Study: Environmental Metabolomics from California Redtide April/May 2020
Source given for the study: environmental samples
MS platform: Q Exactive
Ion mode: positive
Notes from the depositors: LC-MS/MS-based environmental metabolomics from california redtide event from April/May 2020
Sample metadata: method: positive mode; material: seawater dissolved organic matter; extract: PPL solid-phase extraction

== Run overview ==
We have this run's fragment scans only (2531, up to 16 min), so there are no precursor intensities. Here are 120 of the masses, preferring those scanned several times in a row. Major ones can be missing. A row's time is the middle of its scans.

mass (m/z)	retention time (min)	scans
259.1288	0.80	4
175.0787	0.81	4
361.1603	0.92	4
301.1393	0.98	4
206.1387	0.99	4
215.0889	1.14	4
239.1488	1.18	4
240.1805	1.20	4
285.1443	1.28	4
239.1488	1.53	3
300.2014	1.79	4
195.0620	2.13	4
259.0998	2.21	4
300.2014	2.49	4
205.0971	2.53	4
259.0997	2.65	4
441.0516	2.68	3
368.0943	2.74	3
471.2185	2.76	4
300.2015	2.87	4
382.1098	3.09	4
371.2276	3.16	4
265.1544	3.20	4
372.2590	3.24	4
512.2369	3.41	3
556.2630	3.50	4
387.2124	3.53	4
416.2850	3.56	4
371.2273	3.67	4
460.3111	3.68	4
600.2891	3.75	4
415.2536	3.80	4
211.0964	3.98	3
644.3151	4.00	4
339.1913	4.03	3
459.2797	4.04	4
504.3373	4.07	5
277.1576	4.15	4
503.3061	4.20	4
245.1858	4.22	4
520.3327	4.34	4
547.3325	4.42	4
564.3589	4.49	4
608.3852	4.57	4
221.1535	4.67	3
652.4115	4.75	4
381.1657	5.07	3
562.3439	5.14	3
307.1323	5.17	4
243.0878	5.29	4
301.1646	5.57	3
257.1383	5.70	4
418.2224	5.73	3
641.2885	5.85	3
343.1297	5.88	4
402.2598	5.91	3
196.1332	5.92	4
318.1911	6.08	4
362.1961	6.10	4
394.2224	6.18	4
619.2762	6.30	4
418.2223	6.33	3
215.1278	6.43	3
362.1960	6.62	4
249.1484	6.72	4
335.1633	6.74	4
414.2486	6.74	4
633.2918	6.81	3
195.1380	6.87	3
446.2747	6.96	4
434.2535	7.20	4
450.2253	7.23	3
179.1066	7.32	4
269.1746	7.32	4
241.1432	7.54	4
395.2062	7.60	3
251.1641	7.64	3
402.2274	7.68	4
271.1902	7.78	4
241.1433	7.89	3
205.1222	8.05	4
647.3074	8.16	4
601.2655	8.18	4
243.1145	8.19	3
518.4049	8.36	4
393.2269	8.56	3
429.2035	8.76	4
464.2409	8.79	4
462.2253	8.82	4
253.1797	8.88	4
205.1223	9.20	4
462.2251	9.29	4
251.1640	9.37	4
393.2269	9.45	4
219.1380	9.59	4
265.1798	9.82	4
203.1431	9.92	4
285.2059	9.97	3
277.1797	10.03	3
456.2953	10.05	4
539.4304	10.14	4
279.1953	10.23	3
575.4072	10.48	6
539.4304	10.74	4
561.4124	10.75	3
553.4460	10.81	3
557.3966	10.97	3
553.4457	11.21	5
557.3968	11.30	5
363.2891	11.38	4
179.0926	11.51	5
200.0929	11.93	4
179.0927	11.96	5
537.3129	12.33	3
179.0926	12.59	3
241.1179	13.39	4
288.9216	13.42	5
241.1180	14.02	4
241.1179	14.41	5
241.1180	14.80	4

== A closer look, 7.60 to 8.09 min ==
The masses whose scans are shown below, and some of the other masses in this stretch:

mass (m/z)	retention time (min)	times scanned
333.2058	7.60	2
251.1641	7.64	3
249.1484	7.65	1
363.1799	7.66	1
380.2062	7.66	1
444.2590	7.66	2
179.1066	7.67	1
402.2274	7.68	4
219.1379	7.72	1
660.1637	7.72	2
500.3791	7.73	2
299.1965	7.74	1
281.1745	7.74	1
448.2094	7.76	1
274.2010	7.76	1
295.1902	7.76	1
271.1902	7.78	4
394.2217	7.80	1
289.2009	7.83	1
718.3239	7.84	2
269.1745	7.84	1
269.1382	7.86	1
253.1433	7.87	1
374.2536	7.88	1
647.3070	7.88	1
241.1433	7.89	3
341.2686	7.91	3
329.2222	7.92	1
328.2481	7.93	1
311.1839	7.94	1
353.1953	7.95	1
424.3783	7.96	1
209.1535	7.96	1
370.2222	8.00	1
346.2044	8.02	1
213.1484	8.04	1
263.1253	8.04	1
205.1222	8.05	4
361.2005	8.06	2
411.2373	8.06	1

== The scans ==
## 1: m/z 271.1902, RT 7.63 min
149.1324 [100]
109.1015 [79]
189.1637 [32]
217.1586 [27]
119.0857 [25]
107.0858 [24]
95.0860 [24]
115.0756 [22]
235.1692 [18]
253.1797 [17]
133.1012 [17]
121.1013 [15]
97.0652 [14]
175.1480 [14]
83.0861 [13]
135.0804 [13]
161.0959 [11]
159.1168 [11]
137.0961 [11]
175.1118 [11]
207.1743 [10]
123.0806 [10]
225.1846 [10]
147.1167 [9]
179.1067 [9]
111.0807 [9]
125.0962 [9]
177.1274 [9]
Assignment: C15H27O4+; most likely C15H26O4 as [M+H]+. No structure assigned. (p = 0.92).
Peak assignments:
- 83.0861: C6H11+
- 95.0860: C7H11+
- 97.0652: C6H9O+
- 107.0858: C8H11+
- 109.1015: C8H13+
- 111.0807: C7H11O+
- 115.0756: C6H11O2+
- 119.0857: C9H11+
- 125.0962: C8H13O+
- 135.0804: C9H11O+
- 137.0961: C9H13O+
- 147.1167: C11H15+
- 149.1324: C11H17+
- 159.1168: C12H15+
- 175.1118: C12H15O+
- 175.1480: C13H19+
- 177.1274: C12H17O+
- 189.1637: C14H21+
- 207.1743: C14H23O+ (loss of CH2O2 + H2O)
- 217.1586: C15H21O+ (loss of 3 H2O)
- 225.1846: C14H25O2+ (loss of CH2O2)
- 235.1692: C15H23O2+ (loss of 2 H2O)
- 253.1797: C15H25O3+ (loss of H2O)

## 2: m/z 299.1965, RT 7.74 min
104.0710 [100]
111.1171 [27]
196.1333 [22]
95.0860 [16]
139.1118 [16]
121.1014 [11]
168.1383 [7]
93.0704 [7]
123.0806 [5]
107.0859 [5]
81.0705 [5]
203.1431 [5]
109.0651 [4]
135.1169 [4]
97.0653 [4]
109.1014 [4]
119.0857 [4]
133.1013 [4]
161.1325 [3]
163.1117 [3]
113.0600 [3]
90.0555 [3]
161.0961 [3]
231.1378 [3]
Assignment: Tentative formulas, best first: C15H27N2O4+, score 0.70. The first would be C15H26N2O4 as [M+H]+. If C15H27N2O4+: assigned product ions: 203.1431 C14H19O+, 196.1333 C11H18NO2+, 168.1383 C10H18NO+, 139.1118 C9H15O+, 135.1169 C10H15+, 111.1171 C8H15+, 109.0651 C7H9O+, 107.0859 C8H11+, 104.0710 C4H10NO2+, 95.0860 C7H11+, 93.0704 C7H9+, 81.0705 C6H9+.

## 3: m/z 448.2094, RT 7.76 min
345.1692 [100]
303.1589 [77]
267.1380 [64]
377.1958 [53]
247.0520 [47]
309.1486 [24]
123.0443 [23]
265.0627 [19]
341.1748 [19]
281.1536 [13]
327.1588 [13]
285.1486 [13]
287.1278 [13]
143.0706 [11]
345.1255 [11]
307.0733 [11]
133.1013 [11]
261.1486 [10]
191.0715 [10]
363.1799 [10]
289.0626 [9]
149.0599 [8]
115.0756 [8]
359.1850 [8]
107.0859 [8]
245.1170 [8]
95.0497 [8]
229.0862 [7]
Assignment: By mass alone: 143.0706 C7H11O3+, 123.0443 C7H7O2+, 115.0756 C6H11O2+, 107.0859 C8H11+, 95.0497 C6H7O+.

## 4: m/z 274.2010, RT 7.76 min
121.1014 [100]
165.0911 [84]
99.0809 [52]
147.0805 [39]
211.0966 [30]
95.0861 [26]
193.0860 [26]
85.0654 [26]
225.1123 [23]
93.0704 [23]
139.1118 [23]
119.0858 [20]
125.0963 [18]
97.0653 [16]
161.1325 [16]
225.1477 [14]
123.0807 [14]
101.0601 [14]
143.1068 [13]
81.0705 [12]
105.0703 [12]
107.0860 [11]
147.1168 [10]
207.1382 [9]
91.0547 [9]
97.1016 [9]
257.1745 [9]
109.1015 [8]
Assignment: C14H28NO4+; most likely C14H24O4 as [M+NH4]+. No structure assigned. (p = 0.85).
Peak assignments:
- 81.0705: C6H9+
- 85.0654: C5H9O+
- 91.0547: C7H7+
- 93.0704: C7H9+
- 95.0861: C7H11+
- 97.0653: C6H9O+
- 97.1016: C7H13+
- 99.0809: C6H11O+
- 101.0601: C5H9O2+
- 105.0703: C8H9+
- 107.0860: C8H11+
- 109.1015: C8H13+
- 119.0858: C9H11+
- 125.0963: C8H13O+
- 139.1118: C9H15O+
- 143.1068: C8H15O2+
- 147.0805: C10H11O+
- 147.1168: C11H15+
- 161.1325: C12H17+
- 207.1382: C13H19O2+
- 257.1745: C14H25O4+ (loss of NH3)

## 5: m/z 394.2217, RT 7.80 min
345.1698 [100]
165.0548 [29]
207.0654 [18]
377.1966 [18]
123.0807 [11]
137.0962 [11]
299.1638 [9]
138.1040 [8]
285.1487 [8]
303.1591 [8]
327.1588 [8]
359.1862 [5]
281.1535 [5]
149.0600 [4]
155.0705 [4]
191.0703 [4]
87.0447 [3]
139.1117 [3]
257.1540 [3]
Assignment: C21H32NO6+; most likely C21H28O6 as [M+NH4]+. No structure assigned. (p = 0.98).
Peak assignments:
- 137.0962: C9H13O+
- 149.0600: C9H9O2+
- 155.0705: C8H11O3+
- 165.0548: C9H9O3+
- 207.0654: C11H11O4+
- 281.1535: C19H21O2+
- 285.1487: C18H21O3+
- 299.1638: C19H23O3+
- 303.1591: C18H23O4+ (loss of C3H9NO2)
- 327.1588: C20H23O4+
- 345.1698: C20H25O5+
- 359.1862: C21H27O5+ (loss of H2O + NH3)
- 377.1966: C21H29O6+ (loss of NH3)

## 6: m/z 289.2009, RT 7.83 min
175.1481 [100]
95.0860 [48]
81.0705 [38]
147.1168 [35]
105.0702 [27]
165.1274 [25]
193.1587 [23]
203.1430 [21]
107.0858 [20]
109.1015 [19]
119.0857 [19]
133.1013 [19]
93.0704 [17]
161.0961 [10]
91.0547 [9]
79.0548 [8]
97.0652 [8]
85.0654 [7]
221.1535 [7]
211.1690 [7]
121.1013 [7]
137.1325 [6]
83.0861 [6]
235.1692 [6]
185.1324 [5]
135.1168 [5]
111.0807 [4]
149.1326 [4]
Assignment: C15H29O5+; most likely C15H28O5 as [M+H]+. No structure assigned. (p = 0.98).
Peak assignments:
- 79.0548: C6H7+
- 81.0705: C6H9+
- 83.0861: C6H11+
- 85.0654: C5H9O+
- 91.0547: C7H7+
- 93.0704: C7H9+
- 95.0860: C7H11+
- 97.0652: C6H9O+
- 105.0702: C8H9+
- 107.0858: C8H11+
- 109.1015: C8H13+
- 111.0807: C7H11O+
- 119.0857: C9H11+
- 135.1168: C10H15+
- 137.1325: C10H17+
- 147.1168: C11H15+
- 149.1326: C11H17+
- 175.1481: C13H19+
- 185.1324: C14H17+
- 193.1587: C13H21O+
- 203.1430: C14H19O+
- 211.1690: C13H23O2+ (loss of C2H6O3)
- 221.1535: C14H21O2+
- 235.1692: C15H23O2+ (loss of 3 H2O)

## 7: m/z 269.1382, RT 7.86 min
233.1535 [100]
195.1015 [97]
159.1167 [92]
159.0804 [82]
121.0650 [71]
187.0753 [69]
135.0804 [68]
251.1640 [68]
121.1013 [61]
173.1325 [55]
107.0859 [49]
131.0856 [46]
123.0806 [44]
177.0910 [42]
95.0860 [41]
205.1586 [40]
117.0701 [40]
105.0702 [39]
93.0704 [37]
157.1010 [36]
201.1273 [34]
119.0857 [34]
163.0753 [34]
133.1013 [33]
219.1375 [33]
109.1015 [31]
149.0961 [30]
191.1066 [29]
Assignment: Ion formula probably C14H21O5+. (p = 0.81).
Peak assignments:
- 93.0704: C7H9+
- 95.0860: C7H11+
- 105.0702: C8H9+
- 107.0859: C8H11+
- 109.1015: C8H13+
- 117.0701: C9H9+
- 119.0857: C9H11+
- 121.0650: C8H9O+
- 131.0856: C10H11+
- 135.0804: C9H11O+
- 149.0961: C10H13O+
- 157.1010: C12H13+
- 159.0804: C11H11O+
- 159.1167: C12H15+
- 163.0753: C10H11O2+
- 173.1325: C13H17+ (loss of CH4O5)
- 177.0910: C11H13O2+ (loss of C3H8O3)
- 187.0753: C12H11O2+
- 191.1066: C12H15O2+ (loss of C2H6O3)
- 195.1015: C11H15O3+ (loss of C3H6O2)

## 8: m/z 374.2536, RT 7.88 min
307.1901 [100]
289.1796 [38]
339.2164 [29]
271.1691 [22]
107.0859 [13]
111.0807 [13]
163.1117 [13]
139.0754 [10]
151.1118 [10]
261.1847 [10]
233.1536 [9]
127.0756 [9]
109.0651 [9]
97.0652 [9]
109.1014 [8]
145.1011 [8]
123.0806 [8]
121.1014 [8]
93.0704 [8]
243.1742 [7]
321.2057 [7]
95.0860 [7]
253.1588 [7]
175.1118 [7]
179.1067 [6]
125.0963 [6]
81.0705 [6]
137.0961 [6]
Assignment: C19H36NO6+; most likely C19H32O6 as [M+NH4]+. No structure assigned. (p = 0.99).
Peak assignments:
- 81.0705: C6H9+
- 93.0704: C7H9+
- 95.0860: C7H11+
- 97.0652: C6H9O+
- 107.0859: C8H11+
- 109.0651: C7H9O+
- 109.1014: C8H13+
- 111.0807: C7H11O+
- 125.0963: C8H13O+
- 127.0756: C7H11O2+
- 137.0961: C9H13O+
- 139.0754: C8H11O2+
- 151.1118: C10H15O+
- 163.1117: C11H15O+
- 175.1118: C12H15O+
- 179.1067: C11H15O2+
- 243.1742: C17H23O+
- 261.1847: C17H25O2+
- 271.1691: C18H23O2+
- 289.1796: C18H25O3+
- 307.1901: C18H27O4+
- 321.2057: C19H29O4+ (loss of 2 H2O + NH3)
- 339.2164: C19H31O5+ (loss of H2O + NH3)

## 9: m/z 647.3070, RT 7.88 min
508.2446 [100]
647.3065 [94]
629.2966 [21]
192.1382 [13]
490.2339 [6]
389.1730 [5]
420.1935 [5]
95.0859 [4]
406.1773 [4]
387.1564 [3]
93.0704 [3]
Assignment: C35H43N4O8+; most likely C35H42N4O8 as [M+H]+. No structure assigned. (p = 0.97). Likely class: Tetrapyrroles and derivatives.
Peak assignments:
- 95.0859: C7H11+
- 192.1382: C12H18NO+
- 490.2339: C28H32N3O5+
- 508.2446: C28H34N3O6+
- 629.2966: C35H41N4O7+ (loss of H2O)
- 647.3065: C35H43N4O8+ (precursor)

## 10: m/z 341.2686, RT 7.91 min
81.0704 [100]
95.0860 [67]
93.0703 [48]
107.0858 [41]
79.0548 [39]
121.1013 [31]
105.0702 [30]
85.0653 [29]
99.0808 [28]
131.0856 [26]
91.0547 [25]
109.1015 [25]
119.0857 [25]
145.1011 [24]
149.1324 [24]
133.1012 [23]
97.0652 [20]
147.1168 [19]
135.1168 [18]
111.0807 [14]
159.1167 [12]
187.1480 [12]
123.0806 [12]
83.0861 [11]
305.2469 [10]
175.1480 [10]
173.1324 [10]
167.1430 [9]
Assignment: C20H37O4+; most likely C20H36O4 as [M+H]+. No structure assigned. (p = 0.87).
Peak assignments:
- 79.0548: C6H7+
- 81.0704: C6H9+
- 83.0861: C6H11+
- 85.0653: C5H9O+
- 91.0547: C7H7+
- 93.0703: C7H9+
- 95.0860: C7H11+
- 97.0652: C6H9O+
- 99.0808: C6H11O+
- 105.0702: C8H9+
- 107.0858: C8H11+
- 109.1015: C8H13+
- 111.0807: C7H11O+
- 119.0857: C9H11+
- 131.0856: C10H11+
- 135.1168: C10H15+
- 147.1168: C11H15+
- 149.1324: C11H17+
- 159.1167: C12H15+
- 167.1430: C11H19O+
- 173.1324: C13H17+
- 175.1480: C13H19+
- 187.1480: C14H19+

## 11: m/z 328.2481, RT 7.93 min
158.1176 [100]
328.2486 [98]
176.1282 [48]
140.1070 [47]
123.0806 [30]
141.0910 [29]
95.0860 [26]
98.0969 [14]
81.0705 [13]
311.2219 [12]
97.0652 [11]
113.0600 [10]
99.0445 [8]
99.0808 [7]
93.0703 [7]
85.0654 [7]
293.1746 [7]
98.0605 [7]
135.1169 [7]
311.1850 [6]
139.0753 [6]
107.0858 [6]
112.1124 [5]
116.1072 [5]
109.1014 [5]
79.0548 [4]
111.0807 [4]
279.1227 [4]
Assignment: Tentatively CC(C)CC1NC(=O)CCCCCCCC(C)OC(=O)CC1O or a related isomer (C18H33NO4, [M+H]+). (p = 0.54).
Peak assignments:
- 79.0548: C6H7+
- 81.0705: C6H9+
- 85.0654: C5H9O+
- 93.0703: C7H9+
- 95.0860: C7H11+
- 97.0652: C6H9O+
- 98.0605: C5H8NO+
- 98.0969: C6H12N+
- 99.0445: C5H7O2+
- 99.0808: C6H11O+
- 107.0858: C8H11+
- 109.1014: C8H13+
- 111.0807: C7H11O+
- 112.1124: C7H14N+
- 113.0600: C6H9O2+
- 116.1072: C6H14NO+
- 135.1169: C10H15+
- 139.0753: C8H11O2+
- 140.1070: C8H14NO+
- 141.0910: C8H13O2+
- 158.1176: C8H16NO2+
- 176.1282: C8H18NO3+
- 311.2219: C18H31O4+ (loss of NH3)
- 328.2486: C18H34NO4+ (precursor)

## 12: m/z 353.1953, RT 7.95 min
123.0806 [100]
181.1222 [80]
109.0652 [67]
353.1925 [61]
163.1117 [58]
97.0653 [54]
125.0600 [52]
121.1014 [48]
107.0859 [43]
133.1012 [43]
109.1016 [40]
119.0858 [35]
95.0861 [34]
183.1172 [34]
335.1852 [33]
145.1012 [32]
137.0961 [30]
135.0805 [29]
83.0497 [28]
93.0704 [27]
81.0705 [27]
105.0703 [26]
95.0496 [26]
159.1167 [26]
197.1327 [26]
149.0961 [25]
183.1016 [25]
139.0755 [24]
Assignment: Composition C19H29O6+; not identified further. (p = 1.00).
Peak assignments:
- 81.0705: C6H9+
- 83.0497: C5H7O+
- 93.0704: C7H9+
- 95.0496: C6H7O+
- 95.0861: C7H11+
- 97.0653: C6H9O+
- 105.0703: C8H9+
- 107.0859: C8H11+
- 109.0652: C7H9O+
- 109.1016: C8H13+
- 119.0858: C9H11+
- 125.0600: C7H9O2+
- 135.0805: C9H11O+
- 137.0961: C9H13O+
- 139.0755: C8H11O2+
- 149.0961: C10H13O+
- 159.1167: C12H15+
- 163.1117: C11H15O+
- 181.1222: C11H17O2+
- 183.1016: C10H15O3+
- 183.1172: C14H15+
- 335.1852: C19H27O5+ (loss of H2O)
- 353.1925: C19H29O6+ (precursor)

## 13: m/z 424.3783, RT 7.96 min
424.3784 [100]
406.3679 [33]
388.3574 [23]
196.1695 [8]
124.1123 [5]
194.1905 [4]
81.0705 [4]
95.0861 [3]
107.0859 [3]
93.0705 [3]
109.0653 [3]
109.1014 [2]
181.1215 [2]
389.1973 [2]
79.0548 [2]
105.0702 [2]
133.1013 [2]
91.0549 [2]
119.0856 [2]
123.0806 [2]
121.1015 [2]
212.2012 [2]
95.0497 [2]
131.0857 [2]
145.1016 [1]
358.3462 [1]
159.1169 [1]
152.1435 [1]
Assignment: Probably Cer 26:2;O2, C26H49NO3, as [M+H]+. (p = 0.76).
Peak assignments:
- 79.0548: C6H7+
- 81.0705: C6H9+
- 91.0549: C7H7+
- 93.0705: C7H9+
- 95.0497: C6H7O+
- 95.0861: C7H11+
- 105.0702: C8H9+
- 107.0859: C8H11+
- 109.0653: C7H9O+
- 109.1014: C8H13+
- 119.0856: C9H11+
- 124.1123: C8H14N+
- 131.0857: C10H11+
- 152.1435: C10H18N+
- 159.1169: C12H15+
- 194.1905: C13H24N+
- 196.1695: C12H22NO+
- 212.2012: C13H26NO+
- 388.3574: C26H46NO+ (loss of 2 H2O)
- 406.3679: C26H48NO2+ (loss of H2O)
- 424.3784: C26H50NO3+ (precursor)

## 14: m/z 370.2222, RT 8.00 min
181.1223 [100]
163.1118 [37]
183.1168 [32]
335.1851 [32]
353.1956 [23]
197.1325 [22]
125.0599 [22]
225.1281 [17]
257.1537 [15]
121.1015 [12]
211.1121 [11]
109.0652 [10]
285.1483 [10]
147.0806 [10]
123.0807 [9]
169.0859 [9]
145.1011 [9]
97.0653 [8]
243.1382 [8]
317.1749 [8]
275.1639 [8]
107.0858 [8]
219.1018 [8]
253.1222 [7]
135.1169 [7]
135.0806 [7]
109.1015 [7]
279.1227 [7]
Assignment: C19H32NO6+; most likely C19H28O6 as [M+NH4]+. No structure assigned. (p = 0.96).
Peak assignments:
- 97.0653: C6H9O+
- 107.0858: C8H11+
- 109.0652: C7H9O+
- 109.1015: C8H13+
- 125.0599: C7H9O2+
- 135.0806: C9H11O+
- 135.1169: C10H15+
- 147.0806: C10H11O+
- 163.1118: C11H15O+
- 169.0859: C9H13O3+
- 181.1223: C11H17O2+
- 183.1168: C14H15+
- 197.1325: C15H17+
- 225.1281: C16H17O+
- 243.1382: C16H19O2+
- 253.1222: C17H17O2+
- 257.1537: C17H21O2+
- 275.1639: C17H23O3+
- 285.1483: C18H21O3+
- 317.1749: C19H25O4+ (loss of 2 H2O + NH3)
- 335.1851: C19H27O5+ (loss of H2O + NH3)
- 353.1956: C19H29O6+ (loss of NH3)

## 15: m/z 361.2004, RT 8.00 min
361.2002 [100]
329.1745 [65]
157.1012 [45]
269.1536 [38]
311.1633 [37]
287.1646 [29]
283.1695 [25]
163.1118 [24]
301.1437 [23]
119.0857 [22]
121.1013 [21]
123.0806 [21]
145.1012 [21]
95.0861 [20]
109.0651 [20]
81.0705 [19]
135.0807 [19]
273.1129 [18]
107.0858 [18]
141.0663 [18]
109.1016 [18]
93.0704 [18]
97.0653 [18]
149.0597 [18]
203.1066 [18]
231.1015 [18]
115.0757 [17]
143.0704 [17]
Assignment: Composition C21H29O5+; not identified further. (p = 1.00).
Peak assignments:
- 81.0705: C6H9+
- 93.0704: C7H9+
- 95.0861: C7H11+
- 97.0653: C6H9O+
- 107.0858: C8H11+
- 109.0651: C7H9O+
- 109.1016: C8H13+
- 115.0757: C6H11O2+
- 119.0857: C9H11+
- 135.0807: C9H11O+
- 143.0704: C7H11O3+
- 149.0597: C9H9O2+
- 157.1012: C12H13+
- 163.1118: C11H15O+
- 203.1066: C13H15O2+
- 231.1015: C14H15O3+
- 269.1536: C18H21O2+ (loss of C3H8O3)
- 273.1129: C16H17O4+ (loss of C5H12O)
- 283.1695: C19H23O2+ (loss of C2H6O3)
- 287.1646: C18H23O3+ (loss of C3H6O2)
- 301.1437: C18H21O4+ (loss of C3H8O)
- 329.1745: C20H25O4+ (loss of CH4O)
- 361.2002: C21H29O5+ (precursor)

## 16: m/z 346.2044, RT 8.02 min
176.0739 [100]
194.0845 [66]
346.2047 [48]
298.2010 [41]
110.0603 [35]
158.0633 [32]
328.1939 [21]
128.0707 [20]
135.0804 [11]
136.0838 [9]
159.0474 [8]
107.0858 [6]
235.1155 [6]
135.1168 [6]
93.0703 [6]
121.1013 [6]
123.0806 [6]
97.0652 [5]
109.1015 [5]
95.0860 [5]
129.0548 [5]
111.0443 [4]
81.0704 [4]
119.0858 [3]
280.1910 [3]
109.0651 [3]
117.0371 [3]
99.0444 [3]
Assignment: Ion formula probably C17H32NO4S+. (p = 0.87).
Peak assignments:
- 93.0703: C7H9+
- 95.0860: C7H11+
- 97.0652: C6H9O+
- 107.0858: C8H11+
- 109.1015: C8H13+
- 110.0603: C6H8NO+
- 128.0707: C6H10NO2+
- 129.0548: C6H9O3+
- 135.0804: C9H11O+
- 135.1168: C10H15+
- 158.0633: C7H12NOS+
- 159.0474: C7H11O2S+
- 176.0739: C7H14NO2S+
- 194.0845: C7H16NO3S+
- 235.1155: C14H19OS+
- 298.2010: C16H28NO4+ (loss of CH4S)
- 328.1939: C17H30NO3S+ (loss of H2O)
- 346.2047: C17H32NO4S+ (precursor)

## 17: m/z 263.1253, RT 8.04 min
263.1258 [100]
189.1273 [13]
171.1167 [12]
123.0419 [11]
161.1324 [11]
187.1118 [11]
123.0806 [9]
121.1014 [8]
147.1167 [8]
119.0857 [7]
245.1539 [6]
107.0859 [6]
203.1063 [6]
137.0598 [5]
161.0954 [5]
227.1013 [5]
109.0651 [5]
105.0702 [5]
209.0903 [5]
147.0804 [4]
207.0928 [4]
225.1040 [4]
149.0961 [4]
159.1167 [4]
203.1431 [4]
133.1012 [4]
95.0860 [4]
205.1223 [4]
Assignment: C13H20NaO4+; most likely C13H20O4 as [M+Na]+. No structure assigned. (p = 0.95).
Peak assignments:
- 95.0860: C7H11+
- 105.0702: C8H9+
- 107.0859: C8H11+
- 109.0651: C7H9O+
- 119.0857: C9H11+
- 123.0419: C5H8NaO2+
- 137.0598: C8H9O2+
- 147.0804: C10H11O+
- 147.1167: C11H15+
- 149.0961: C10H13O+
- 159.1167: C12H15+
- 161.0954: C11H13O+
- 161.1324: C12H17+
- 171.1167: C13H15+
- 187.1118: C13H15O+
- 189.1273: C13H17O+
- 203.1063: C13H15O2+
- 205.1223: C13H17O2+
- 263.1258: C13H20NaO4+ (precursor)

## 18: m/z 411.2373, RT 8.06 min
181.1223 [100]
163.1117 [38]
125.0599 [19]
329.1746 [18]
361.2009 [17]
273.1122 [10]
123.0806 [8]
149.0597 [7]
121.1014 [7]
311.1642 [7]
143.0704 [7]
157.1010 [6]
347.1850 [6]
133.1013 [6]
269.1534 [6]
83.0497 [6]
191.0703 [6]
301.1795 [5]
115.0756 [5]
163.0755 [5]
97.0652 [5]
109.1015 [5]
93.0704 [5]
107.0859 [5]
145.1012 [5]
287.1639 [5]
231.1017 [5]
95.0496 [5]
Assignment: C22H35O7+; most likely C22H34O7 as [M+H]+. No structure assigned. (p = 0.90).
Peak assignments:
- 83.0497: C5H7O+
- 93.0704: C7H9+
- 95.0496: C6H7O+
- 97.0652: C6H9O+
- 107.0859: C8H11+
- 109.1015: C8H13+
- 115.0756: C6H11O2+
- 125.0599: C7H9O2+
- 143.0704: C7H11O3+
- 149.0597: C9H9O2+
- 157.1010: C12H13+
- 163.0755: C10H11O2+
- 163.1117: C11H15O+
- 181.1223: C11H17O2+
- 191.0703: C11H11O3+
- 301.1795: C19H25O3+
- 311.1642: C20H23O3+
- 329.1746: C20H25O4+
- 347.1850: C20H27O5+
- 361.2009: C21H29O5+

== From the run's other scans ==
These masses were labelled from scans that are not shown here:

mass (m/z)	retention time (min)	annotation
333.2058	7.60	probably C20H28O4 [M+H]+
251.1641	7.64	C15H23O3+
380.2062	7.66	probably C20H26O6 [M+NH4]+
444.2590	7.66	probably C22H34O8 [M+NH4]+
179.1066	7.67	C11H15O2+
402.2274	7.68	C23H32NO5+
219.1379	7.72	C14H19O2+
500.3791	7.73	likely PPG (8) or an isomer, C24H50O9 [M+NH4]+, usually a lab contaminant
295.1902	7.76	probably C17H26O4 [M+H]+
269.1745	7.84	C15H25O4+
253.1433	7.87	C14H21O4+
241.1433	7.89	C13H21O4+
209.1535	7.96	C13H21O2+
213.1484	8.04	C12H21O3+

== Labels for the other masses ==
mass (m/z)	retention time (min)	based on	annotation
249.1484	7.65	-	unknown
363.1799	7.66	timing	probably [M+H]+ of the molecule that gives 380.2062 (C20H26O6)
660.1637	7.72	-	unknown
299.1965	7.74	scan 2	unknown
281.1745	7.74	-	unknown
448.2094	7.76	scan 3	unknown
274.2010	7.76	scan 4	probably C14H24O4 [M+NH4]+
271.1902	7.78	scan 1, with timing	probably [M+H-H2O]+ of the molecule that gives 289.2009 (C15H28O5)
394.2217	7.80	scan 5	probably C21H28O6 [M+NH4]+
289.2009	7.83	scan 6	probably C15H28O5 [M+H]+
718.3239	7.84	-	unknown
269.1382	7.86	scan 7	tentatively C14H21O5+
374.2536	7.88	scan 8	probably C19H32O6 [M+NH4]+
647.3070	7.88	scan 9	probably C35H42N4O8 [M+H]+
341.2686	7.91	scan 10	probably C20H36O4 [M+H]+
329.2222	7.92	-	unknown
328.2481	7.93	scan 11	tentatively CC(C)CC1NC(=O)CCCCCCCC(C)OC(=O)CC1O or an isomer, C18H33NO4 [M+H]+
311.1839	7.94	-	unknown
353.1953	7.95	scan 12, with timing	probably [M+H]+ of the molecule that gives 370.2222 (C19H28O6)
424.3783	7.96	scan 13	likely Cer 26:2;O2, C26H49NO3 [M+H]+
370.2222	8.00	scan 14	probably C19H28O6 [M+NH4]+
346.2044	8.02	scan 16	tentatively C17H32NO4S+
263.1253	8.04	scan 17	probably C13H20O4 [M+Na]+
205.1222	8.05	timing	probably [M+H-2H2O]+ of the molecule that gives 263.1253 (C13H20O4)
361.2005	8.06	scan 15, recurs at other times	C21H29O5+ (perhaps background, or a peak's tail)
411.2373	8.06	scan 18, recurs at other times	probably C22H34O7 [M+H]+ (perhaps background, or a peak's tail)

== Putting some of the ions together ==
- At 7.66 min, 2 masses probably come from one molecule, C20H26O6: 380.2062 [M+NH4]+ and 363.1799 [M+H]+.
- At 7.83 min, 2 masses probably come from one molecule, C15H28O5: 289.2009 [M+H]+ and 271.1902 [M+H-H2O]+.
- At 8.00 min, 2 masses probably come from one molecule, C19H28O6: 370.2222 [M+NH4]+ and 353.1953 [M+H]+.
- At 8.04 min, 2 masses probably come from one molecule, C13H20O4: 263.1253 [M+Na]+ and 205.1222 [M+H-2H2O]+.